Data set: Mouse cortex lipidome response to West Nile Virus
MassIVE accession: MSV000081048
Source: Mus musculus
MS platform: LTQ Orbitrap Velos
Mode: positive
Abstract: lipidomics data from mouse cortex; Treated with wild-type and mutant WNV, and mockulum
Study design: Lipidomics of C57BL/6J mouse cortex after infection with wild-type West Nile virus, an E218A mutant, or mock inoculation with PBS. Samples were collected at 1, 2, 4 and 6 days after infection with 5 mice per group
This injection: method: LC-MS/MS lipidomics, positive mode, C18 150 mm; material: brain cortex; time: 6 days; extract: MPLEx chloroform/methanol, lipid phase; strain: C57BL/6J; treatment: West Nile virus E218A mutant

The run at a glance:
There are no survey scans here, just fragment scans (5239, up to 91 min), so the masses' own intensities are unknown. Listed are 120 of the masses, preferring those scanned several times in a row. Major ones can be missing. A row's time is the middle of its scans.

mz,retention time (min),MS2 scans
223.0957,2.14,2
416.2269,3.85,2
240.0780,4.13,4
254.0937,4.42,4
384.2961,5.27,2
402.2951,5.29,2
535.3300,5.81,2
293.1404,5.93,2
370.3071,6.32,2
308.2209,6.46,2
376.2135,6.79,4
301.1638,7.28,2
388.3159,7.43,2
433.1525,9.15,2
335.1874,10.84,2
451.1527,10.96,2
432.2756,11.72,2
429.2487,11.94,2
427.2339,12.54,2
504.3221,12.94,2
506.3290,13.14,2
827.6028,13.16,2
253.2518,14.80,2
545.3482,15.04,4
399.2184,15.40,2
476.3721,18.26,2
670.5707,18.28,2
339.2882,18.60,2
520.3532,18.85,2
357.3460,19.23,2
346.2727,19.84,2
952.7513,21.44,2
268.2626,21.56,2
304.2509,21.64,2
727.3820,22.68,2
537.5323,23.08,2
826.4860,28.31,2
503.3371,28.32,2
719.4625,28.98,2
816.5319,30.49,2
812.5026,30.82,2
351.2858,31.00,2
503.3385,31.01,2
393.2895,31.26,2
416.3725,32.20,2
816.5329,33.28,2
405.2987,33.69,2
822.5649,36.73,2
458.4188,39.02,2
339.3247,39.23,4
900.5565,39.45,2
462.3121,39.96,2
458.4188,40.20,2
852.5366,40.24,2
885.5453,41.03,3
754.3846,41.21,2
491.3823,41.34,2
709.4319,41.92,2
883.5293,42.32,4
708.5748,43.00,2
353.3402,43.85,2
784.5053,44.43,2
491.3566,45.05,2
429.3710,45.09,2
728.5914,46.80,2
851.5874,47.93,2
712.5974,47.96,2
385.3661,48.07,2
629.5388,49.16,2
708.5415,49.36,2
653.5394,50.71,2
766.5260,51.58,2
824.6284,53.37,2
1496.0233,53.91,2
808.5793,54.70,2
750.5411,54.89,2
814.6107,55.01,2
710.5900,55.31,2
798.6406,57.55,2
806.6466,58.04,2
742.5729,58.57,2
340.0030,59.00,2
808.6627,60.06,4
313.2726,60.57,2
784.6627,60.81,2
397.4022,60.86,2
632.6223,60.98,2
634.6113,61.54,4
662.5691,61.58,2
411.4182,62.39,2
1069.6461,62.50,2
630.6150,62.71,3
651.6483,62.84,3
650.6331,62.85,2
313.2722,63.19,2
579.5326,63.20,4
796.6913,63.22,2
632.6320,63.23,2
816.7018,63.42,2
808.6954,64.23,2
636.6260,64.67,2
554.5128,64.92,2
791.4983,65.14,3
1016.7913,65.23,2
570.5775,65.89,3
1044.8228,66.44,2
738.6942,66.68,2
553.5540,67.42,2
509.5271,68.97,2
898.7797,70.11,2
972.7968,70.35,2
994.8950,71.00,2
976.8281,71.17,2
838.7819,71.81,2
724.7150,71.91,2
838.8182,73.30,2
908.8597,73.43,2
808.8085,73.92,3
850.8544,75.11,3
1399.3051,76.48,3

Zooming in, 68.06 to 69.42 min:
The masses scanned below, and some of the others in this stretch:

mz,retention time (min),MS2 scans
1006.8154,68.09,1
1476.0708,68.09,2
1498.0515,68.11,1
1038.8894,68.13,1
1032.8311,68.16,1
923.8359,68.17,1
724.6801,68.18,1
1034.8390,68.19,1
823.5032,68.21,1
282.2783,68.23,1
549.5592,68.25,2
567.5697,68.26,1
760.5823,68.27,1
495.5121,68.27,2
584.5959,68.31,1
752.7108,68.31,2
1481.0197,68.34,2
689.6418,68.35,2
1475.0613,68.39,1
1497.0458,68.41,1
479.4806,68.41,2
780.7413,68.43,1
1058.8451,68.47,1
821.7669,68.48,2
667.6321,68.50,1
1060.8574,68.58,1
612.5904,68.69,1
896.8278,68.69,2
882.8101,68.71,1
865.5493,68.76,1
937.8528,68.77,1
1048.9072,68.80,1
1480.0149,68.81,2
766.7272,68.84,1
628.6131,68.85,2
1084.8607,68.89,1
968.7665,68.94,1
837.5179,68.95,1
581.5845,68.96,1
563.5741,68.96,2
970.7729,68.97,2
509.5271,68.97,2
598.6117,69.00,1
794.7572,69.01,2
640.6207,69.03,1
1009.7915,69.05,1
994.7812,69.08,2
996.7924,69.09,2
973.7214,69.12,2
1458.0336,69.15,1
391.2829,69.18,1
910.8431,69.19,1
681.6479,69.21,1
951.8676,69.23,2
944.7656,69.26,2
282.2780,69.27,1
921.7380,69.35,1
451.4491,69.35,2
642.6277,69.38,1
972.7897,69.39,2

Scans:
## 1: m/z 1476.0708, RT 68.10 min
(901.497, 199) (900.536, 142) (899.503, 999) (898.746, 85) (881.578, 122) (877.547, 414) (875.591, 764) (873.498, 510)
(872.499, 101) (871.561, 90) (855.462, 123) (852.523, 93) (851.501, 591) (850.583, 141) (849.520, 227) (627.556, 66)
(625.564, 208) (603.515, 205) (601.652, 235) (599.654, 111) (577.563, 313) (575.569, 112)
Tentative composition C81H154NO17P2+. The selected precursor is its M+1 isotope peak.

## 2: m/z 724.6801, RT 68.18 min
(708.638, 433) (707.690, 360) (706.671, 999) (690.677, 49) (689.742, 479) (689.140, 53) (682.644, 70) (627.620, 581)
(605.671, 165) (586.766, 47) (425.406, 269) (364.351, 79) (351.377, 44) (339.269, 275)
A weak lead: Cer 45:1;O4, C45H89NO5, [M+H]+.

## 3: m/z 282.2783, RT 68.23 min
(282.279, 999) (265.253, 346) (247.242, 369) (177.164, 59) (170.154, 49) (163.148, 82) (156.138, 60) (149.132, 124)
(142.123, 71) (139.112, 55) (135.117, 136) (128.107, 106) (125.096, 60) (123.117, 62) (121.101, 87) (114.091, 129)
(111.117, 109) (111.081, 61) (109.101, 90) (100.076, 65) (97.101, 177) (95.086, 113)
A weak lead: FA 18:1 amide, C18H35NO, [M+H]+. Estimated probability 0.53.
Peaks: m/z 95.086 C7H11+; m/z 97.101 C7H13+; m/z 100.076 C5H10NO+; m/z 109.101 C8H13+; m/z 111.081 C7H11O+; m/z 111.117 C8H15+; m/z 114.091 C6H12NO+; m/z 121.101 C9H13+; m/z 123.117 C9H15+; m/z 125.096 C8H13O+; m/z 128.107 C7H14NO+; m/z 135.117 C10H15+; m/z 139.112 C9H15O+; m/z 142.123 C8H16NO+; m/z 149.132 C11H17+; m/z 156.138 C9H18NO+; m/z 170.154 C10H20NO+; m/z 247.242 C18H31+ (loss of H2O + NH3); m/z 265.253 C18H33O+ (loss of NH3); m/z 282.279 C18H36NO+ (precursor)

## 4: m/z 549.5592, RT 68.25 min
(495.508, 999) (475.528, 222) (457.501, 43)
Tentative composition C37H73O2+. This scan alone may not settle the call. Some main peaks are unassigned, so the spectrum may be mixed.

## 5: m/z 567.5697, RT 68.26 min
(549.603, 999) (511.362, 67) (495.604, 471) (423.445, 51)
Tentative composition C37H75O3+. This scan alone may not settle the call.

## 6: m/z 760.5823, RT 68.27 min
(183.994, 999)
Likely the lipid PC 34:1 (C42H82NO8P, [M+H]+). Estimated probability 0.83.

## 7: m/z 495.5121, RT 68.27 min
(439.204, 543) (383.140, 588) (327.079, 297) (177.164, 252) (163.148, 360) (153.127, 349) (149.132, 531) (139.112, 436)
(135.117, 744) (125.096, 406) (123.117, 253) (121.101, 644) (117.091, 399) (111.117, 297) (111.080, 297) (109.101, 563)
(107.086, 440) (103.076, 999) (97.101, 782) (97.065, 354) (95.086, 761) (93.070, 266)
Tentative composition C33H67O2+. Estimated probability 0.59.
Peaks: m/z 93.070 C7H9+; m/z 95.086 C7H11+; m/z 97.065 C6H9O+; m/z 97.101 C7H13+; m/z 103.076 C5H11O2+; m/z 107.086 C8H11+; m/z 109.101 C8H13+; m/z 111.080 C7H11O+; m/z 111.117 C8H15+; m/z 117.091 C6H13O2+; m/z 121.101 C9H13+; m/z 123.117 C9H15+; m/z 125.096 C8H13O+; m/z 135.117 C10H15+; m/z 139.112 C9H15O+; m/z 149.132 C11H17+; m/z 153.127 C10H17O+; m/z 163.148 C12H19+; m/z 177.164 C13H21+

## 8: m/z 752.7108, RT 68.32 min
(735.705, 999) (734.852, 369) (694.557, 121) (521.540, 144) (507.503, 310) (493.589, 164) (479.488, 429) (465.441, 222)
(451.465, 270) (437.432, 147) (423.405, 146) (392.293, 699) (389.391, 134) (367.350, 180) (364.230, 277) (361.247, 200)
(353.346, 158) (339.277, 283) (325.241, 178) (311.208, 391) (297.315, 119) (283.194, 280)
Tentative composition C47H94NO5+.

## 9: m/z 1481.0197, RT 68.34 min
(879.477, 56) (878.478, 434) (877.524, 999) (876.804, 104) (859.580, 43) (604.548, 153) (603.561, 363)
Tentative composition C81H150NaO17P2+. The selected precursor is its M+1 isotope peak.

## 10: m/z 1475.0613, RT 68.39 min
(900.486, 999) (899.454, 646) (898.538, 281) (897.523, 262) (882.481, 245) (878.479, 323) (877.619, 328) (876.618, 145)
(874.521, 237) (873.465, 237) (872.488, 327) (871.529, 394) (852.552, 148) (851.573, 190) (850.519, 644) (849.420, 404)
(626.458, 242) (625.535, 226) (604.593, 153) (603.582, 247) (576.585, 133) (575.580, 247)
Tentative composition C81H154NO17P2+. This scan alone may not settle the call. Some main peaks are unassigned, so the spectrum may be mixed.

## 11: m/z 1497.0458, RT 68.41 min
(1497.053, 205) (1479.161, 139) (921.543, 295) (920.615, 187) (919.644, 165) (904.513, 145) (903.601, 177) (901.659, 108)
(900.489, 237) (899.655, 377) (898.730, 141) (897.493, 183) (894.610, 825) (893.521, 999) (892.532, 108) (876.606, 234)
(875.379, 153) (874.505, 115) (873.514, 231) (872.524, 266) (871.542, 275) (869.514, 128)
Tentative composition C81H153NNaO17P2+. This ion alone may not settle the call. Some main peaks are unassigned, so the spectrum may be mixed.

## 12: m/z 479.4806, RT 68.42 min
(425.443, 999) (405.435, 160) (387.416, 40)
Tentative composition C32H63O2+. This scan alone may not settle the call.

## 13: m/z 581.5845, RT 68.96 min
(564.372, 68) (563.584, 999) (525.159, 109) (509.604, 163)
Tentative composition C38H77O3+. This scan alone may not settle the call. Some main peaks are unassigned, so the spectrum may be mixed.

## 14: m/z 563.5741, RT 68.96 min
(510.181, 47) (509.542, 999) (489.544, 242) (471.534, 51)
Tentative composition C38H75O2+. This ion alone may not settle the call.

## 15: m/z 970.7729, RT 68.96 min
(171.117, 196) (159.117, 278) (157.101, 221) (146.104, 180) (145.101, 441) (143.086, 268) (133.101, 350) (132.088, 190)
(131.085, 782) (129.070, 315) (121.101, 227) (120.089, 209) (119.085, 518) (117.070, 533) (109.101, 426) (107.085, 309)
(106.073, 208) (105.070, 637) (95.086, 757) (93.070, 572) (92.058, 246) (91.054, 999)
Tentative composition C63H102NO6+.

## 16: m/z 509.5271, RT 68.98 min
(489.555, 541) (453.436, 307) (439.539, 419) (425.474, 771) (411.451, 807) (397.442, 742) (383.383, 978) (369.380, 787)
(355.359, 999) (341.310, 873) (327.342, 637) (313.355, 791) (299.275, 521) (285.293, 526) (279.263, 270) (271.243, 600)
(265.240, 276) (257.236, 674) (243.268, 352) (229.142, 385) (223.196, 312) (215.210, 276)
Tentative composition C34H69O2+. Some main peaks are unassigned, so the spectrum may be mixed.

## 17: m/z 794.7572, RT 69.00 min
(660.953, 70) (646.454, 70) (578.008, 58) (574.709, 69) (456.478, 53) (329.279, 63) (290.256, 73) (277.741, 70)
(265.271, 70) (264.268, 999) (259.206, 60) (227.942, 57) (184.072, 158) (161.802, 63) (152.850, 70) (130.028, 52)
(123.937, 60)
Tentative composition C50H100NO5+. Estimated probability 0.78.
Peaks: m/z 259.206 C18H27O+; m/z 264.268 C18H34N+; m/z 456.478 C29H62NO2+

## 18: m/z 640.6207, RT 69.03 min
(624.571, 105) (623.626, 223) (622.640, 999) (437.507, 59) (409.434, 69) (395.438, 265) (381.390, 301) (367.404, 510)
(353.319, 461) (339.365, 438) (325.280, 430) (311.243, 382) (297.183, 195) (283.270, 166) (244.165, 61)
Tentative composition C40H82NO4+. This scan alone may not settle the call. Some main peaks are unassigned, so the spectrum may be mixed.

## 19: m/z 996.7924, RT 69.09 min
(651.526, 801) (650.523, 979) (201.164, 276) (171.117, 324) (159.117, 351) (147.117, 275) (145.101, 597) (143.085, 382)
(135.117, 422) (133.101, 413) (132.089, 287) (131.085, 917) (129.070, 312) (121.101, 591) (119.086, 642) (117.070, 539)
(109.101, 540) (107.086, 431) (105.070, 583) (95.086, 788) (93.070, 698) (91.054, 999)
Tentative composition C65H104NO6+.

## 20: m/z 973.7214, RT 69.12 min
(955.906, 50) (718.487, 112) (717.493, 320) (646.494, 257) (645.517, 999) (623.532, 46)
Tentative composition C63H98NaO6+. This scan alone may not settle the call.

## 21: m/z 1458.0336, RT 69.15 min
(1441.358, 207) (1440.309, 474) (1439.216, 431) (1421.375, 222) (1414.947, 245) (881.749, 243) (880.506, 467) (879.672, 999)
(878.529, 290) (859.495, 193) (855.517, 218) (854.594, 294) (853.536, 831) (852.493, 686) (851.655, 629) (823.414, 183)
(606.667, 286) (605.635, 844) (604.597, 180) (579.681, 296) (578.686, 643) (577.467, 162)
Tentative composition C81H151O17P2+. This ion alone may not settle the call. Some main peaks are unassigned, so the spectrum may be mixed.

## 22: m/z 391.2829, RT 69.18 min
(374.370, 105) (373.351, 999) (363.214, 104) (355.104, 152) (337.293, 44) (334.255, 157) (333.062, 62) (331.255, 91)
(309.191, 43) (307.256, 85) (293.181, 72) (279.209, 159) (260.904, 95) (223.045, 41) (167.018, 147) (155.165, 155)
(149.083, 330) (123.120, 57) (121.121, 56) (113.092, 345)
Tentative composition C24H39O4+. This scan alone may not settle the call. Some main peaks are unassigned, so the spectrum may be mixed.

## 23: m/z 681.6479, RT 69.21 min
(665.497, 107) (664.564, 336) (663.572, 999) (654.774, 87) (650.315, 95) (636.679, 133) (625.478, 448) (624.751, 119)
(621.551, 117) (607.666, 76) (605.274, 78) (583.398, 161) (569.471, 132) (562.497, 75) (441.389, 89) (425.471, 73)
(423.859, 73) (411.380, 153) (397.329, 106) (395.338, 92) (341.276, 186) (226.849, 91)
Tentative composition C42H85N2O4+. This scan alone may not settle the call. Some main peaks are unassigned, so the spectrum may be mixed.

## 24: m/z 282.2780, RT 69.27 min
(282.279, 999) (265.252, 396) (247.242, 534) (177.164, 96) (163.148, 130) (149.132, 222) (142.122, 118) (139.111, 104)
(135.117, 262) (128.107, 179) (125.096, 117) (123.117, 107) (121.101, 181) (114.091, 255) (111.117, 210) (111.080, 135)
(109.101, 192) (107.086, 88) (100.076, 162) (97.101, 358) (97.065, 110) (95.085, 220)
A weak lead: FA 18:1 amide, C18H35NO, [M+H]+. Estimated probability 0.53.
Peaks: m/z 95.085 C7H11+; m/z 97.065 C6H9O+; m/z 97.101 C7H13+; m/z 100.076 C5H10NO+; m/z 107.086 C8H11+; m/z 109.101 C8H13+; m/z 111.080 C7H11O+; m/z 111.117 C8H15+; m/z 114.091 C6H12NO+; m/z 121.101 C9H13+; m/z 123.117 C9H15+; m/z 125.096 C8H13O+; m/z 128.107 C7H14NO+; m/z 135.117 C10H15+; m/z 139.111 C9H15O+; m/z 142.122 C8H16NO+; m/z 149.132 C11H17+; m/z 247.242 C18H31+ (loss of H2O + NH3); m/z 265.252 C18H33O+ (loss of NH3); m/z 282.279 C18H36NO+ (precursor)

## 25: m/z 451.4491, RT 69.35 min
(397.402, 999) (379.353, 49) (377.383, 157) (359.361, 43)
Ranked ion formulas (unconfirmed): C30H59O2+ 0.31. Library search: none.

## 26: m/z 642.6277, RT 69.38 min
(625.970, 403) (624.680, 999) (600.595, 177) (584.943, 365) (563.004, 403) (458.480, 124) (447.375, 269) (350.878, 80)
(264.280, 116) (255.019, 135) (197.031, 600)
Tentative composition C40H82NO4+. The selected precursor is its M+2 isotope peak.

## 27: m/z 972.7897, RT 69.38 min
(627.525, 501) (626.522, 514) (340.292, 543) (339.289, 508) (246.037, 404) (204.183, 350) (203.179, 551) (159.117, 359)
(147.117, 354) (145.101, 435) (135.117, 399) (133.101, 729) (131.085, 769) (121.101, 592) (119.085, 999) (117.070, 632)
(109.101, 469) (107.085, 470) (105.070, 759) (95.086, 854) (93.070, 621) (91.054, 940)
Small ions: 159.117 C12H15+, 147.117 C11H15+, 145.101 C11H13+, 135.117 C10H15+, 133.101 C10H13+, 131.085 C10H11+, 121.101 C9H13+, 119.085 C9H11+, 117.070 C9H9+, 109.101 C8H13+, 107.085 C8H11+, 105.070 C8H9+, 95.086 C7H11+, 93.070 C7H9+, 91.054 C7H7+. Often a marker: 91.054 (benzyl or tropylium); isomers are possible. No confident formula. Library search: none.

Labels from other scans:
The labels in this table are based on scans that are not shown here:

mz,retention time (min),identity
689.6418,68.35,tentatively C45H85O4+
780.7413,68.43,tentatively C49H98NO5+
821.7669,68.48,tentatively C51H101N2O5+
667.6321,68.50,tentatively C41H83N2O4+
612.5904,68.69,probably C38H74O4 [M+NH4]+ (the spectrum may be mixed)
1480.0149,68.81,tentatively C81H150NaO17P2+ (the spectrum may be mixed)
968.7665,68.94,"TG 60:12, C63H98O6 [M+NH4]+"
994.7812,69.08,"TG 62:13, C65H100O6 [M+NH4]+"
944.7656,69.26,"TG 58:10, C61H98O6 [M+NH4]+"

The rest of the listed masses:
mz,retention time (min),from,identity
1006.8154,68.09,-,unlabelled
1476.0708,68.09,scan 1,perhaps an isotope peak of C81H154NO17P2+
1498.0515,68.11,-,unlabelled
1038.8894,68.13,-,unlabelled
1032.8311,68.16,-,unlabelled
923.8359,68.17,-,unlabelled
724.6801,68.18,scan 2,"tentatively Cer 45:1;O4, C45H89NO5 [M+H]+"
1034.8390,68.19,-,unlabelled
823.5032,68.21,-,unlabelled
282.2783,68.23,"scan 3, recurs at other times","tentatively FA 18:1 amide, C18H35NO [M+H]+, usually a lab contaminant (perhaps background, or a peak's tail)"
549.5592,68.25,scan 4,tentatively C37H73O2+ (the spectrum may be mixed)
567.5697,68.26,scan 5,tentatively C37H75O3+
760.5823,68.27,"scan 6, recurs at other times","likely PC 34:1, C42H82NO8P [M+H]+ (perhaps background, or a peak's tail)"
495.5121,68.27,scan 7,tentatively C33H67O2+
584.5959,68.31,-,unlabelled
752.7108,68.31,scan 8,tentatively C47H94NO5+
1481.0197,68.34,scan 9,perhaps an isotope peak of C81H150NaO17P2+
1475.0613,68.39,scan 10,tentatively C81H154NO17P2+ (the spectrum may be mixed)
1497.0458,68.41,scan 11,tentatively C81H153NNaO17P2+ (the spectrum may be mixed)
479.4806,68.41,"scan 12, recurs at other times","tentatively C32H63O2+ (perhaps background, or a peak's tail)"
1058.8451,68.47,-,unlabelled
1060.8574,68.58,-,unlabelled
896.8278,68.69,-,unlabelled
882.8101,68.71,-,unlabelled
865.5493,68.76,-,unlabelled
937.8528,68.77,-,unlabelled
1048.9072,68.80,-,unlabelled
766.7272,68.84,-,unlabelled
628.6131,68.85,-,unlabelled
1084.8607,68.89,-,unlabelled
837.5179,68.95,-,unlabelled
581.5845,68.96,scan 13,tentatively C38H77O3+ (the spectrum may be mixed)
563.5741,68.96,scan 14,tentatively C38H75O2+
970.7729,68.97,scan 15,perhaps an isotope peak of C63H102NO6+
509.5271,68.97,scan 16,tentatively C34H69O2+ (the spectrum may be mixed)
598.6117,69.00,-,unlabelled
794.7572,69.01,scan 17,tentatively C50H100NO5+
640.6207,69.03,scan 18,tentatively C40H82NO4+ (the spectrum may be mixed)
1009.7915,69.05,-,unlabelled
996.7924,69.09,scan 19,perhaps an isotope peak of C65H104NO6+
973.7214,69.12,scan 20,tentatively C63H98NaO6+
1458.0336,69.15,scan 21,tentatively C81H151O17P2+ (the spectrum may be mixed)
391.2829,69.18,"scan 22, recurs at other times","tentatively C24H39O4+ (the spectrum may be mixed) (perhaps background, or a peak's tail)"
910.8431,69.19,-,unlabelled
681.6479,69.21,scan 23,tentatively C42H85N2O4+ (the spectrum may be mixed)
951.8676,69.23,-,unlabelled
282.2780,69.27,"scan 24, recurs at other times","tentatively FA 18:1 amide, C18H35NO [M+H]+, usually a lab contaminant (perhaps background, or a peak's tail)"
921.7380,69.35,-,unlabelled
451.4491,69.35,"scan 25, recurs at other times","unlabelled (perhaps background, or a peak's tail)"
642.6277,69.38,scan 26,perhaps an isotope peak of C40H82NO4+
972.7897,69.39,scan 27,unlabelled